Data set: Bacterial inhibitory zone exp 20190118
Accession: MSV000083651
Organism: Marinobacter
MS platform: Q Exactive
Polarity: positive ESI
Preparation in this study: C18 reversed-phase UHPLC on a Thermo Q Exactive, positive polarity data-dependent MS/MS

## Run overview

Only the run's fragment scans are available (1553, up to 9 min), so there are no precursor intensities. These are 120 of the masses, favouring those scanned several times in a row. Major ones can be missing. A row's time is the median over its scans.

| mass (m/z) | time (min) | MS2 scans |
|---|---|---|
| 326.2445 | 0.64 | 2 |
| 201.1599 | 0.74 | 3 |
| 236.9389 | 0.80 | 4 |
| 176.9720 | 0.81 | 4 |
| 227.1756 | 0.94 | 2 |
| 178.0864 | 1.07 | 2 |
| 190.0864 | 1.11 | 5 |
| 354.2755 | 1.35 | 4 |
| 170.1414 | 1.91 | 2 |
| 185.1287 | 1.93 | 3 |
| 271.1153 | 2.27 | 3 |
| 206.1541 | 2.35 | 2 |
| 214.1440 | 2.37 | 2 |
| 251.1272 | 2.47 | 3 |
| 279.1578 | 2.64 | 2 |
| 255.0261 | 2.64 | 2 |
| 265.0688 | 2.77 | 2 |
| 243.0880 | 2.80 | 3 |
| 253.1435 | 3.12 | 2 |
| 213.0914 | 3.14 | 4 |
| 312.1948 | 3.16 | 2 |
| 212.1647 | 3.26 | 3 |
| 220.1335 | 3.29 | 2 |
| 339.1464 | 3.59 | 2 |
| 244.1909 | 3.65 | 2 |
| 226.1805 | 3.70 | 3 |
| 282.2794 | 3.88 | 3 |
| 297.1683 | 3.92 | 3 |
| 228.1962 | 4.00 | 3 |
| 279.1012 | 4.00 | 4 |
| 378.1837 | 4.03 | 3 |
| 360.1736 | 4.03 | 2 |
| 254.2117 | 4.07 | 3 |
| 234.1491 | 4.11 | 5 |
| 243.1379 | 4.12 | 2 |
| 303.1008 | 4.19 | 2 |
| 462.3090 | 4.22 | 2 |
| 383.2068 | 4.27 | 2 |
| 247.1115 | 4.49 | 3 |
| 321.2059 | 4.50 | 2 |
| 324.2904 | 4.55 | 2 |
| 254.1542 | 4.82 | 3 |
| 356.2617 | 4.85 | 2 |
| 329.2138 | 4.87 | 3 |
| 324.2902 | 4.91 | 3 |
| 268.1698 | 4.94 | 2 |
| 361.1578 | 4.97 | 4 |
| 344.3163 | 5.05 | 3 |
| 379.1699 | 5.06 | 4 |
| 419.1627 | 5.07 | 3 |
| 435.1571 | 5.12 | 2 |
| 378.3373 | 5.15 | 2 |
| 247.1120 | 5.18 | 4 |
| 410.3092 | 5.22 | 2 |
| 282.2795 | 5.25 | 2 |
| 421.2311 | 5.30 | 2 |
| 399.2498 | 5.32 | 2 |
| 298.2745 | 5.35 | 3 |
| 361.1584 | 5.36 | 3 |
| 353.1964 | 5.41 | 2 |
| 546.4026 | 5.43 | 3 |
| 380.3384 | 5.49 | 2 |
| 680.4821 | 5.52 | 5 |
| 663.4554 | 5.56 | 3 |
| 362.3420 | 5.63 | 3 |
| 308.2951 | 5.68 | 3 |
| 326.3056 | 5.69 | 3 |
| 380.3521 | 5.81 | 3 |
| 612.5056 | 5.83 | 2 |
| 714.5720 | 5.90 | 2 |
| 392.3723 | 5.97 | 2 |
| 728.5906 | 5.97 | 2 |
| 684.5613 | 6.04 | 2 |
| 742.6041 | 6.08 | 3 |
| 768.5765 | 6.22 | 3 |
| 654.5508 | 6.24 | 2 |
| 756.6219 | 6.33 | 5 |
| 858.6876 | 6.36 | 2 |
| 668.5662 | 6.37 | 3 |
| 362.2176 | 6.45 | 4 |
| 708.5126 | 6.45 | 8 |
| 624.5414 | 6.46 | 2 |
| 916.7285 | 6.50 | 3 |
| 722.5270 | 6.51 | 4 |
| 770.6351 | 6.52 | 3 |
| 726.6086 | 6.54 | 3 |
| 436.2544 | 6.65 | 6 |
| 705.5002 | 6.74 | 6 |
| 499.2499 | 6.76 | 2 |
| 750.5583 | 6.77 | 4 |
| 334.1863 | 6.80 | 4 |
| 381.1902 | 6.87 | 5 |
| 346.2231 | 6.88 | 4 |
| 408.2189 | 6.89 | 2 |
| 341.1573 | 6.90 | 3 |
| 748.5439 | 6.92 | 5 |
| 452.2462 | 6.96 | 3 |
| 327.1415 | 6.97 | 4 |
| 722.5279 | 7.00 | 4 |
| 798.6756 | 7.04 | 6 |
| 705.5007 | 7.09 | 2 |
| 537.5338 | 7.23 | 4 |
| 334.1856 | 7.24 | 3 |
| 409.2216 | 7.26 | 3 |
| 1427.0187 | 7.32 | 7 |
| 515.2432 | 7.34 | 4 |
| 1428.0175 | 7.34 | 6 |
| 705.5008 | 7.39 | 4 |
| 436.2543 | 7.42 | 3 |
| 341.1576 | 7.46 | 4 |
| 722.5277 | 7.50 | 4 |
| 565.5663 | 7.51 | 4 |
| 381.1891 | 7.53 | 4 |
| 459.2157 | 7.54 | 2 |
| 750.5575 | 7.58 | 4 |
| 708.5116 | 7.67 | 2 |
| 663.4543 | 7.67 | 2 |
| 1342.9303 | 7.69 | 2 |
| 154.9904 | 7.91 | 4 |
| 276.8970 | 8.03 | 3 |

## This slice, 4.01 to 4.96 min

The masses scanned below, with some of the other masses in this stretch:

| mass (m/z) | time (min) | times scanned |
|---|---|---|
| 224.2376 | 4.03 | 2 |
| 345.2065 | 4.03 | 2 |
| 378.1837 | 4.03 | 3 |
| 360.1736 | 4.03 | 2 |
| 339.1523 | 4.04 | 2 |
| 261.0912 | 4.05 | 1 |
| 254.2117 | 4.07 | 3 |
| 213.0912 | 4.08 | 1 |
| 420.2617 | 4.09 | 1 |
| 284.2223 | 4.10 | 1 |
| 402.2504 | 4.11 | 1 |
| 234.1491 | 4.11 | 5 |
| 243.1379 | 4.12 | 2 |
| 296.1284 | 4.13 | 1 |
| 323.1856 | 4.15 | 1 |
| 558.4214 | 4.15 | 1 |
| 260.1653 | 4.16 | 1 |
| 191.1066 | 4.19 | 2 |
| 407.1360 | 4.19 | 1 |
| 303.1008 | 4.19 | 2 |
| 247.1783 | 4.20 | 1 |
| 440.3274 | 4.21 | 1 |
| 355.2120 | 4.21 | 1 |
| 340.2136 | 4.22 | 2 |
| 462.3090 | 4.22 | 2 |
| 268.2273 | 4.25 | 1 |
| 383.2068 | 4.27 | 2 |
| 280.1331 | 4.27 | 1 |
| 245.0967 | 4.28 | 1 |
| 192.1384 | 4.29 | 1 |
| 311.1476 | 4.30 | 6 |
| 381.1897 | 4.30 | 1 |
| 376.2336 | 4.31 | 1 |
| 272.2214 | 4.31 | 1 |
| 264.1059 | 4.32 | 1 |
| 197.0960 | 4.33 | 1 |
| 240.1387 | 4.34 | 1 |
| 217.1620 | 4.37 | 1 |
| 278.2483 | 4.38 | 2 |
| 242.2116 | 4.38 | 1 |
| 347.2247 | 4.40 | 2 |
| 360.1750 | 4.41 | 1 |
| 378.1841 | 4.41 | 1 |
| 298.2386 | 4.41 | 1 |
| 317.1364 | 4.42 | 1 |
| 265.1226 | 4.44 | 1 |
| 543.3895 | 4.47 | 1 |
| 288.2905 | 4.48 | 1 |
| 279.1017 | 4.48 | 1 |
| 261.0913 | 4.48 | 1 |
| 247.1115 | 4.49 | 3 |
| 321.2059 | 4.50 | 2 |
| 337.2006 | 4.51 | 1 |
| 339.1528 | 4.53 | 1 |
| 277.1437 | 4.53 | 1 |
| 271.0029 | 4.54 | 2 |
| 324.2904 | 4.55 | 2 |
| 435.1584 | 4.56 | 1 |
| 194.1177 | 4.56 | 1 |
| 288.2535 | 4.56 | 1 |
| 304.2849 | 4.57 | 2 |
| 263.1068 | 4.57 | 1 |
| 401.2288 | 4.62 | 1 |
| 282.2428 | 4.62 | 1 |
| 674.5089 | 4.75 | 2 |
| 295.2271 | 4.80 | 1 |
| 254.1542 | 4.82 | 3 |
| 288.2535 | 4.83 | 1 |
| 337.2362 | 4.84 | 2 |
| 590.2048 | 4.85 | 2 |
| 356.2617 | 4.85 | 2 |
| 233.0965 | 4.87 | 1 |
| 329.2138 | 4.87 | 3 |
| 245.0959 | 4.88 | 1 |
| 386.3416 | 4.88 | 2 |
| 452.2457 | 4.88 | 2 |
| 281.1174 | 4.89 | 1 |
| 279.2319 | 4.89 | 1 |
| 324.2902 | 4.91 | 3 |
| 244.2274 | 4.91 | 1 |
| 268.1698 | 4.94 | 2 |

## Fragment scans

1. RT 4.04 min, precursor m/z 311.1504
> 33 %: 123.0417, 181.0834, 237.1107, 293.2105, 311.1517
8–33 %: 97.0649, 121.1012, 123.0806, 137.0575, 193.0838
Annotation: By mass alone: 123.0806 C8H11O+, 121.1012 C9H13+, 97.0649 C6H9O+. No confident formula. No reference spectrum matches.

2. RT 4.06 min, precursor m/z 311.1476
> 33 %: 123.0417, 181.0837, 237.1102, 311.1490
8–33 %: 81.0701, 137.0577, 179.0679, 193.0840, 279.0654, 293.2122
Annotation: By mass alone: 81.0701 C6H9+. No confident formula. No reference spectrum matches.

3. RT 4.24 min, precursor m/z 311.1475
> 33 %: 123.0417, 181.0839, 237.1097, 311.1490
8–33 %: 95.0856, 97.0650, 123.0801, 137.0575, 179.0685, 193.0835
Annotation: By mass alone: 97.0650 C6H9O+, 95.0856 C7H11+. No confident formula. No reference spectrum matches.

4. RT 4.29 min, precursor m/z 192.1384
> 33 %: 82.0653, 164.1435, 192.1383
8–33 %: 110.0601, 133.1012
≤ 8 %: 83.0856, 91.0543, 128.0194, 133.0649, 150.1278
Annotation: Likely formula C12H17NO ([M+H]+, ion C12H18NO+).
Peak assignments:
  192.1383 C12H18NO+ (precursor)
  164.1435 C11H18N+ loss of CO
  150.1278 C10H16N+ loss of C2H2O
  133.1012 C10H13+ loss of C2H5NO
  133.0649 C9H9O+ loss of C3H9N
  110.0601 C6H8NO+ loss of C6H10
  83.0856 C6H11+
  82.0653 C5H8N+
Chance of each structure for C12H17NO [M+H]+:
  5-cyclohexyl-1-methylpyrrole-2-carbaldehyde, Cn1c(C=O)ccc1C1CCCCC1 0.45
  5-cyclohexyl-1-methylpyrrole-3-carbaldehyde, Cn1cc(C=O)cc1C1CCCCC1 0.11
  something else 0.44

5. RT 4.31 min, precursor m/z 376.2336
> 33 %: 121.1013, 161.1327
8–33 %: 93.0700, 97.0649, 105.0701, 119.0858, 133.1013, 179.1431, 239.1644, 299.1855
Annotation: Likely formula C18H30O7 ([M+NH4]+, ion C18H34NO7+).
Peak assignments:
  299.1855 C16H27O5+ loss of C2H7NO2
  239.1644 C14H23O3+
  179.1431 C12H19O+
  161.1327 C12H17+
  133.1013 C10H13+
  121.1013 C9H13+
  119.0858 C9H11+
  105.0701 C8H9+
  97.0649 C6H9O+
  93.0700 C7H9+

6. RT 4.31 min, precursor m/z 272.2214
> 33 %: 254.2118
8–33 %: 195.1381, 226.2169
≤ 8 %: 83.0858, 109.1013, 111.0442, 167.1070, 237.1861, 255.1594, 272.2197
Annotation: Likely formula C15H29NO3 ([M+H]+, ion C15H30NO3+).
Peak assignments:
  272.2197 C15H30NO3+ (precursor)
  254.2118 C15H28NO2+ loss of H2O
  226.2169 C14H28NO+ loss of CH2O2
  195.1381 C12H19O2+

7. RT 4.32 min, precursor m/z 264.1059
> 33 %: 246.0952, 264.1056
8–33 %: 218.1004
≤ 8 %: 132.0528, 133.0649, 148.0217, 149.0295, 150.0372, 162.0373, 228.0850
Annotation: Likely formula C14H17NO2S ([M+H]+, ion C14H18NO2S+). Likely class: Benzothiazoles.
Peak assignments:
  264.1056 C14H18NO2S+ (precursor)
  246.0952 C14H16NOS+ loss of H2O
  228.0850 C14H14NS+ loss of 2 H2O
  218.1004 C13H16NS+ loss of CH2O2
  162.0373 C9H8NS+
Chance of each structure for C14H17NO2S [M+H]+:
  7-(1,3-benzothiazol-2-yl)heptanoic acid, O=C(O)CCCCCCc1nc2ccccc2s1 (in silico) 0.22
  something else 0.78

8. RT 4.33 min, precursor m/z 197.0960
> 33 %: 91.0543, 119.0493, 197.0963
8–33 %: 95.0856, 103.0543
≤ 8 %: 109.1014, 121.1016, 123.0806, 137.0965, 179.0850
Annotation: Composition C14H13O+; not identified further.
Peak assignments:
  197.0963 C14H13O+ (precursor)
  179.0850 C14H11+ loss of H2O
  119.0493 C8H7O+ loss of C6H6
  103.0543 C8H7+ loss of C6H6O
  91.0543 C7H7+

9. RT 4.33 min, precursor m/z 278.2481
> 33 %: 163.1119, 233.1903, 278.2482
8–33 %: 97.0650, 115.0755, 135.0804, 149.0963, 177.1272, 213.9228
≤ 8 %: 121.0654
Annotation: Composition C18H32NO+; not identified further.
Peak assignments:
  278.2482 C18H32NO+ (precursor)
  233.1903 C16H25O+ loss of C2H7N
  177.1272 C12H17O+
  163.1119 C11H15O+
  149.0963 C10H13O+
  135.0804 C9H11O+
  121.0654 C8H9O+
  97.0650 C6H9O+

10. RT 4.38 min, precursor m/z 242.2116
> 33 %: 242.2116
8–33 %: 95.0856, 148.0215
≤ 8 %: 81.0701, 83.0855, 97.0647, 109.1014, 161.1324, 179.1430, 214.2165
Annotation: Composition C14H28NO2+; not identified further.
Peak assignments:
  242.2116 C14H28NO2+ (precursor)
  214.2165 C13H28NO+ loss of CO
  179.1430 C12H19O+
  161.1324 C12H17+
  109.1014 C8H13+
  97.0647 C6H9O+
  95.0856 C7H11+
  83.0855 C6H11+
  81.0701 C6H9+

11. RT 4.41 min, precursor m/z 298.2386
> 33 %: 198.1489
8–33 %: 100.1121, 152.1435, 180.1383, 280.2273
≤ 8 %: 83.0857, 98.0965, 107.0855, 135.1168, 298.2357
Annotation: Likely formula C17H31NO3 ([M+H]+, ion C17H32NO3+).
Peak assignments:
  298.2357 C17H32NO3+ (precursor)
  280.2273 C17H30NO2+ loss of H2O
  198.1489 C11H20NO2+
  180.1383 C11H18NO+
  152.1435 C10H18N+
  135.1168 C10H15+
  100.1121 C6H14N+
  98.0965 C6H12N+
  83.0857 C6H11+
Chance of each structure for C17H31NO3 [M+H]+:
  O=C(O)CCCCCCCCCC(=O)NC1CCCCC1 (in silico) 0.16
  CC(C)CCC(C(=O)O)C(C)CC(=O)NC1CCCCC1 0.07
  2-[4-(cyclohexylamino)-4-oxobutan-2-yl]heptanoic acid, CCCCCC(C(=O)O)C(C)CC(=O)NC1CCCCC1 0.05
  something else 0.72

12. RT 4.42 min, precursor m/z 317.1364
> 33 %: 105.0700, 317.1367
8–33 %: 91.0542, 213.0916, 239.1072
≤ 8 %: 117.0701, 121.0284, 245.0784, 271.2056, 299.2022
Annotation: Likely formula C16H22O5 ([M+Na]+, ion C16H22NaO5+).
Peak assignments:
  317.1367 C16H22NaO5+ (precursor)
  245.0784 C12H14NaO4+ loss of C4H8O
  239.1072 C16H15O2+
  213.0916 C14H13O2+
  121.0284 C7H5O2+
  117.0701 C9H9+
  105.0700 C8H9+
  91.0542 C7H7+

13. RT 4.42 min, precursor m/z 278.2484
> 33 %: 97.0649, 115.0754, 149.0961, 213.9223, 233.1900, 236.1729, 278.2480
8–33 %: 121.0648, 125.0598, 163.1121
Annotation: Composition C18H32NO+; not identified further.
Peak assignments:
  278.2480 C18H32NO+ (precursor)
  233.1900 C16H25O+ loss of C2H7N
  163.1121 C11H15O+
  149.0961 C10H13O+
  121.0648 C8H9O+
  97.0649 C6H9O+

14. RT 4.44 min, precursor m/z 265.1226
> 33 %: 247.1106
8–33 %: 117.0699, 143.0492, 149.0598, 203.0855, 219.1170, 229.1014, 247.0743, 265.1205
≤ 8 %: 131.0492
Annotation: Composition C18H17O2+; not identified further.
Peak assignments:
  265.1205 C18H17O2+ (precursor)
  247.1106 C18H15O+ loss of H2O
  229.1014 C18H13+ loss of 2 H2O
  219.1170 C17H15+ loss of CH2O2
  203.0855 C16H11+ loss of C2H6O2
  149.0598 C9H9O2+
  143.0492 C10H7O+
  131.0492 C9H7O+
  117.0699 C9H9+

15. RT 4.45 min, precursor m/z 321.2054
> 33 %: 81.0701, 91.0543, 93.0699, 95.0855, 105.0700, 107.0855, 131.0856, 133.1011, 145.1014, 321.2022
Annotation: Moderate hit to 3-HYDROXY-4-(SUCCIN-2-YL)-CARYOLANE delta-LACTONE, CC12CCC3C(CC3(C)C)C3(C1)OC(=O)CC(C(=O)O)C3CC2; C19H28O4 as [M+H]+. The formula is firmer than the structure.
Peak assignments:
  145.1014 C11H13+
  133.1011 C10H13+
  131.0856 C10H11+
  107.0855 C8H11+
  105.0700 C8H9+
  95.0855 C7H11+
  93.0699 C7H9+
  91.0543 C7H7+
  81.0701 C6H9+

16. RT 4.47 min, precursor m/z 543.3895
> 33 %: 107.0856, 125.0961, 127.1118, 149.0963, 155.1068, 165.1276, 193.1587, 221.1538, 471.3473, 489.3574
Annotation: Likely formula C30H54O8 ([M+H]+, ion C30H55O8+). Likely class: Prenol lipids.
Peak assignments:
  489.3574 C30H49O5+ loss of 3 H2O
  471.3473 C30H47O4+
  221.1538 C14H21O2+
  193.1587 C13H21O+
  165.1276 C11H17O+
  155.1068 C9H15O2+
  149.0963 C10H13O+
  127.1118 C8H15O+
  125.0961 C8H13O+
  107.0856 C8H11+

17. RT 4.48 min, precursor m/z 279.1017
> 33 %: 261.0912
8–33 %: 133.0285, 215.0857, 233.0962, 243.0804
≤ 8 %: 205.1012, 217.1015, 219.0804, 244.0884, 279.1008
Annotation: Likely formula C18H14O3 ([M+H]+, ion C18H15O3+).
Peak assignments:
  279.1008 C18H15O3+ (precursor)
  261.0912 C18H13O2+ loss of H2O
  243.0804 C18H11O+ loss of 2 H2O
  233.0962 C17H13O+ loss of CH2O2
  215.0857 C17H11+ loss of CH2O2 + H2O
  133.0285 C8H5O2+

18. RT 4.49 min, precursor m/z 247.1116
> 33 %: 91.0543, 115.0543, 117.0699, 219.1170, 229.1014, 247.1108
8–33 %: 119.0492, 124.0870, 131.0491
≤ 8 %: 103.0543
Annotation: Composition C18H15O+; not identified further.
Peak assignments:
  247.1108 C18H15O+ (precursor)
  229.1014 C18H13+ loss of H2O
  219.1170 C17H15+ loss of CO
  131.0491 C9H7O+
  119.0492 C8H7O+
  117.0699 C9H9+
  115.0543 C9H7+
  103.0543 C8H7+
  91.0543 C7H7+

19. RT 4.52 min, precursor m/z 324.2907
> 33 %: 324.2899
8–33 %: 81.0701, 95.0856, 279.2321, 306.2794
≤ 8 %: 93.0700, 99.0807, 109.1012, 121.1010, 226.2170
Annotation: Composition C20H38NO2+; not identified further.
Peak assignments:
  324.2899 C20H38NO2+ (precursor)
  306.2794 C20H36NO+ loss of H2O
  279.2321 C18H31O2+ loss of C2H7N
  226.2170 C14H28NO+ loss of C6H10O
  121.1010 C9H13+
  109.1012 C8H13+
  99.0807 C6H11O+
  95.0856 C7H11+
  93.0700 C7H9+
  81.0701 C6H9+

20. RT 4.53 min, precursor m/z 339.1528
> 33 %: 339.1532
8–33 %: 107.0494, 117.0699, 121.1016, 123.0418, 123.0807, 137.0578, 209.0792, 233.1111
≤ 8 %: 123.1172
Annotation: By mass alone: 123.1172 C9H15+, 123.0807 C8H11O+, 121.1016 C9H13+, 117.0699 C9H9+, 107.0494 C7H7O+. No confident formula. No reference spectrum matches.

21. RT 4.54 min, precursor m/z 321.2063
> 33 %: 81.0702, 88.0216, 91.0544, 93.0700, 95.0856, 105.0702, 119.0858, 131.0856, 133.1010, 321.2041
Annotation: Likely formula C19H28O4 ([M+H]+, ion C19H29O4+).
Peak assignments:
  321.2041 C19H29O4+ (precursor)
  133.1010 C10H13+
  131.0856 C10H11+
  119.0858 C9H11+
  105.0702 C8H9+
  95.0856 C7H11+
  93.0700 C7H9+
  91.0544 C7H7+
  81.0702 C6H9+

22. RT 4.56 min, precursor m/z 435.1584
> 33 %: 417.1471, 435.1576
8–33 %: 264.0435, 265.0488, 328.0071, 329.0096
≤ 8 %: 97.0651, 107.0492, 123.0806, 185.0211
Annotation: Losses from the precursor: H2O to 417.1471. By mass alone: 123.0806 C8H11O+, 107.0492 C7H7O+, 97.0651 C6H9O+. No confident formula. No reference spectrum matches.

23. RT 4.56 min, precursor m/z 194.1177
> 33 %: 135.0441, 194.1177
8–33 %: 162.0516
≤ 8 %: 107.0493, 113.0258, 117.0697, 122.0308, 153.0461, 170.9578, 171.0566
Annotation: Composition C11H16NO2+; not identified further.
Peak assignments:
  194.1177 C11H16NO2+ (precursor)
  135.0441 C8H7O2+ loss of C3H9N
  107.0493 C7H7O+ loss of C4H9NO

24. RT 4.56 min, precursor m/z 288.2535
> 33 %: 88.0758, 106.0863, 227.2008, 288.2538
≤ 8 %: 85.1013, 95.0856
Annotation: Level 2: Lauryl diethanolamide | C16H33NO3 | [M+H]+ | CCCCCCCCCCCC(=O)N(CCO)CCO Branching and double-bond position are not determined by this spectrum.
Peak assignments:
  288.2538 C16H34NO3+ (precursor)
  227.2008 C14H27O2+ loss of C2H7NO
  106.0863 C4H12NO2+
  95.0856 C7H11+
  88.0758 C4H10NO+
  85.1013 C6H13+

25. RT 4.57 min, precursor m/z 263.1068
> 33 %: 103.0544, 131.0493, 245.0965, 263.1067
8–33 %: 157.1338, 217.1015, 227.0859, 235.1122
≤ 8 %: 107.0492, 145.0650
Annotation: Composition C18H15O2+; not identified further.
Peak assignments:
  263.1067 C18H15O2+ (precursor)
  245.0965 C18H13O+ loss of H2O
  235.1122 C17H15O+ loss of CO
  227.0859 C18H11+ loss of 2 H2O
  217.1015 C17H13+ loss of CH2O2
  145.0650 C10H9O+
  131.0493 C9H7O+
  107.0492 C7H7O+
  103.0544 C8H7+

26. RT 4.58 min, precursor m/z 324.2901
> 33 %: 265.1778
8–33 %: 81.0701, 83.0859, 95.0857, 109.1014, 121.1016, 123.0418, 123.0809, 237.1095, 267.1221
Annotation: Composition C20H38NO2+; not identified further. Much of the strong signal is not assigned to this ion.

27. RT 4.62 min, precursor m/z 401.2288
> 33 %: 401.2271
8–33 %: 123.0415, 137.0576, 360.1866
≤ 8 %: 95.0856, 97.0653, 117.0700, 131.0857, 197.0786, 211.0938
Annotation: By mass alone: 131.0857 C10H11+, 117.0700 C9H9+, 97.0653 C6H9O+, 95.0856 C7H11+. No confident formula. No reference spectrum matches.

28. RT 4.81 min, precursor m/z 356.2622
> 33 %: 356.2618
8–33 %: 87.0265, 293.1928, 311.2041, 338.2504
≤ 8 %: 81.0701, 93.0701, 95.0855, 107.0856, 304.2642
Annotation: Formula only (level 4): C20H37NO2S, [M+H]+.
Peak assignments:
  356.2618 C20H38NO2S+ (precursor)
  338.2504 C20H36NOS+ loss of H2O
  311.2041 C18H31O2S+ loss of C2H7N
  304.2642 C20H34NO+
  293.1928 C18H29OS+
  107.0856 C8H11+
  95.0855 C7H11+
  93.0701 C7H9+
  87.0265 C4H7S+
  81.0701 C6H9+

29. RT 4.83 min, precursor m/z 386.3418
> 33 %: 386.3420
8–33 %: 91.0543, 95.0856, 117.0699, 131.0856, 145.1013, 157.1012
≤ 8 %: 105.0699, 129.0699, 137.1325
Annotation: Composition C26H44NO+; not identified further.
Peak assignments:
  386.3420 C26H44NO+ (precursor)
  157.1012 C12H13+
  145.1013 C11H13+
  137.1325 C10H17+
  131.0856 C10H11+
  129.0699 C10H9+
  117.0699 C9H9+
  105.0699 C8H9+
  95.0856 C7H11+
  91.0543 C7H7+

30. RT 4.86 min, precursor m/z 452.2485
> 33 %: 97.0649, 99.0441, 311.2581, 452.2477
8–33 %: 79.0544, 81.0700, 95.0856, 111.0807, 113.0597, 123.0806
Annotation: Likely formula C20H34O10 ([M+NH4]+, ion C20H38NO10+). A better scan would help confirm this.
Peak assignments:
  452.2477 C20H38NO10+ (precursor)
  311.2581 C19H35O3+
  123.0806 C8H11O+
  113.0597 C6H9O2+
  111.0807 C7H11O+
  99.0441 C5H7O2+
  97.0649 C6H9O+
  95.0856 C7H11+
  81.0700 C6H9+
  79.0544 C6H7+

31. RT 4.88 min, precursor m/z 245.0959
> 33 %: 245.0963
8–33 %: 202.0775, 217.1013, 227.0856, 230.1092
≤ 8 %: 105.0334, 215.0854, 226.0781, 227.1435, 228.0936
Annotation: Composition C18H13O+; not identified further.
Peak assignments:
  245.0963 C18H13O+ (precursor)
  228.0936 C18H12+•
  227.0856 C18H11+ loss of H2O
  226.0781 C18H10+•
  217.1013 C17H13+ loss of CO
  215.0854 C17H11+ loss of CH2O
  202.0775 C16H10+•
  105.0334 C7H5O+

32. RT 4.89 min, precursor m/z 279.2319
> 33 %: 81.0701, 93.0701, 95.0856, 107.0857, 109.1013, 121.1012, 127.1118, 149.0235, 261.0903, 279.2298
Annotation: Composition C18H31O2+; not identified further.
Peak assignments:
  279.2298 C18H31O2+ (precursor)
  127.1118 C8H15O+
  121.1012 C9H13+
  109.1013 C8H13+
  107.0857 C8H11+
  95.0856 C7H11+
  93.0701 C7H9+
  81.0701 C6H9+

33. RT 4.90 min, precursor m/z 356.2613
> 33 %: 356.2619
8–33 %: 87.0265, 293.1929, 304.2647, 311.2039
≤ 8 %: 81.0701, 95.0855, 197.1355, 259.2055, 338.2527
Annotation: Level 4: C20H37NO2S | [M+H]+.
Peak assignments:
  356.2619 C20H38NO2S+ (precursor)
  338.2527 C20H36NOS+ loss of H2O
  311.2039 C18H31O2S+ loss of C2H7N
  304.2647 C20H34NO+
  293.1929 C18H29OS+
  259.2055 C18H27O+
  197.1355 C12H21S+
  95.0855 C7H11+
  87.0265 C4H7S+
  81.0701 C6H9+

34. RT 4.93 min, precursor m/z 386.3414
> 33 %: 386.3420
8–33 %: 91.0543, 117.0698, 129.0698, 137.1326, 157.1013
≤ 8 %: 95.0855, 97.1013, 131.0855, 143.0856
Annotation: Composition C26H44NO+; not identified further.
Peak assignments:
  386.3420 C26H44NO+ (precursor)
  157.1013 C12H13+
  143.0856 C11H11+
  137.1326 C10H17+
  131.0855 C10H11+
  129.0698 C10H9+
  117.0698 C9H9+
  97.1013 C7H13+
  95.0855 C7H11+
  91.0543 C7H7+

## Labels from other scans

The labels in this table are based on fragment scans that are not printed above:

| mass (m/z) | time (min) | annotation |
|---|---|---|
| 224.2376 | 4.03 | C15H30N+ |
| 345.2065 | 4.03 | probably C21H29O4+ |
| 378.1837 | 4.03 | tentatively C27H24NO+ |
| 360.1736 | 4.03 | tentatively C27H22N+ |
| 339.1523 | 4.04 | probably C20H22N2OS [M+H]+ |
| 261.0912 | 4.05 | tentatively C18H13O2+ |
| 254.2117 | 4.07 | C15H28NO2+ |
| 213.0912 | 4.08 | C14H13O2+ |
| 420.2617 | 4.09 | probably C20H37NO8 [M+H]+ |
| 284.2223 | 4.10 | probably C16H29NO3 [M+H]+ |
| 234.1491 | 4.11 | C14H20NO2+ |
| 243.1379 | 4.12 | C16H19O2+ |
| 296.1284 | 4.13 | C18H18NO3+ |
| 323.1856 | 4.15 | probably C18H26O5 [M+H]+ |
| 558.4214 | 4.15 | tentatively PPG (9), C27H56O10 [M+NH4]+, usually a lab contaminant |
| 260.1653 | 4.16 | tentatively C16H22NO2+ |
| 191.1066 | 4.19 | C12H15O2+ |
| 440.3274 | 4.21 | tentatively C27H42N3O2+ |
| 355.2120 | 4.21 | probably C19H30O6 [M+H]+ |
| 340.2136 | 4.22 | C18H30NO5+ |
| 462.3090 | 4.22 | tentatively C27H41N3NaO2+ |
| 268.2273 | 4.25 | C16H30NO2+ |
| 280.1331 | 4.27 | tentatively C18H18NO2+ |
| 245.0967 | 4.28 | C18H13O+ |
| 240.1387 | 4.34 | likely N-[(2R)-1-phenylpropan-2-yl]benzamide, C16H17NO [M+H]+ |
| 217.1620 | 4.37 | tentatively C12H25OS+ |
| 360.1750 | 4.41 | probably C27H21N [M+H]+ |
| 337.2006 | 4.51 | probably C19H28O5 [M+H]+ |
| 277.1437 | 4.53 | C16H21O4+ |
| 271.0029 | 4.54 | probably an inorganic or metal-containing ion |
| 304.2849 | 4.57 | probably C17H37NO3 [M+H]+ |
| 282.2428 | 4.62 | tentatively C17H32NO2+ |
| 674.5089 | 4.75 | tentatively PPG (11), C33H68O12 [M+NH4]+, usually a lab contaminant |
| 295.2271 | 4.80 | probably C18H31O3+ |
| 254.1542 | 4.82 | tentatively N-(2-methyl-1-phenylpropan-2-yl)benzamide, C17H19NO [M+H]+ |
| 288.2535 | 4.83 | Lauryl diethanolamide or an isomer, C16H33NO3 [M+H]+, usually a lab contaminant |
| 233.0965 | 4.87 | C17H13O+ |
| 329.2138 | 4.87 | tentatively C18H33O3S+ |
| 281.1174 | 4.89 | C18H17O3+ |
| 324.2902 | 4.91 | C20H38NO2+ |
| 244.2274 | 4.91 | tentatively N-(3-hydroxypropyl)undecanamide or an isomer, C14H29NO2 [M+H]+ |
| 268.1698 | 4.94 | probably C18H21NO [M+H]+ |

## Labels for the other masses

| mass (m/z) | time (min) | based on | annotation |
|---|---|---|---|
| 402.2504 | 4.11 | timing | probably [M+H-H2O]+ of the molecule that gives 420.2617 (C20H37NO8) |
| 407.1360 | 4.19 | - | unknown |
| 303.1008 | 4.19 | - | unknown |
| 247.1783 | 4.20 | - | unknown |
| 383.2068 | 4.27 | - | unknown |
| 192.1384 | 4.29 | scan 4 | probably C12H17NO [M+H]+ |
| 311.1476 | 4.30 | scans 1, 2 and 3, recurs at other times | unknown (perhaps background, or a peak's tail) |
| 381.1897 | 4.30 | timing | probably [M+Na]+ of the molecule that gives 376.2336 (C18H30O7) |
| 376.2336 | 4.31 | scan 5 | probably C18H30O7 [M+NH4]+ |
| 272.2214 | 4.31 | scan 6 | probably C15H29NO3 [M+H]+ |
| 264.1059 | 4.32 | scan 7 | probably C14H17NO2S [M+H]+ |
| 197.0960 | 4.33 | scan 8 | C14H13O+ |
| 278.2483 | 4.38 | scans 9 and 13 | C18H32NO+ |
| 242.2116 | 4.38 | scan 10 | C14H28NO2+ |
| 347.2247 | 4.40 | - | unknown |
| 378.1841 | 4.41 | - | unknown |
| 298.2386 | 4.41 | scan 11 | probably C17H31NO3 [M+H]+ |
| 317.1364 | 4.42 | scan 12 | probably C16H22O5 [M+Na]+ |
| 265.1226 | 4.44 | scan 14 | C18H17O2+ |
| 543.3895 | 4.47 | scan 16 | probably C30H54O8 [M+H]+ |
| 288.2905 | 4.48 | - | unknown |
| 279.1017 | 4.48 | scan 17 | probably C18H14O3 [M+H]+ |
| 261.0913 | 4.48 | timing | probably [M+H-H2O]+ of the molecule that gives 279.1017 (C18H14O3) |
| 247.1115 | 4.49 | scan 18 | C18H15O+ |
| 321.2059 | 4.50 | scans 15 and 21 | tentatively 3-HYDROXY-4-(SUCCIN-2-YL)-CARYOLANE delta-LACTONE or an isomer, C19H28O4 [M+H]+ |
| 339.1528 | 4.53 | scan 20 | unknown |
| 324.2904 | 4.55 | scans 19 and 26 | C20H38NO2+ |
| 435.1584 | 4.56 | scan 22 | unknown |
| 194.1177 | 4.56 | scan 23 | C11H16NO2+ |
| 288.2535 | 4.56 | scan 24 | putatively Lauryl diethanolamide or an isomer, C16H33NO3 [M+H]+, usually a lab contaminant |
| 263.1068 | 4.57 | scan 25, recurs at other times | C18H15O2+ (perhaps background, or a peak's tail) |
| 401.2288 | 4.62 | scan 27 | unknown |
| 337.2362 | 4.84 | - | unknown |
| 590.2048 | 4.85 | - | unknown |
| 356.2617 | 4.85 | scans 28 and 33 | probably C20H37NO2S [M+H]+ |
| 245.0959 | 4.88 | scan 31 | C18H13O+ |
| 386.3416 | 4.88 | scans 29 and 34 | C26H44NO+ |
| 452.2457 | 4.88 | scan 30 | probably C20H34O10 [M+NH4]+ |
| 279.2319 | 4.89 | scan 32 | C18H31O2+ |

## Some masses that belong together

- At 4.09 min, 2 masses probably come from one molecule, C20H37NO8: 420.2617 [M+H]+ and 402.2504 [M+H-H2O]+.
- At 4.31 min, 2 masses probably come from one molecule, C18H30O7: 376.2336 [M+NH4]+ and 381.1897 [M+Na]+.
- At 4.48 min, 2 masses probably come from one molecule, C18H14O3: 279.1017 [M+H]+ and 261.0913 [M+H-H2O]+.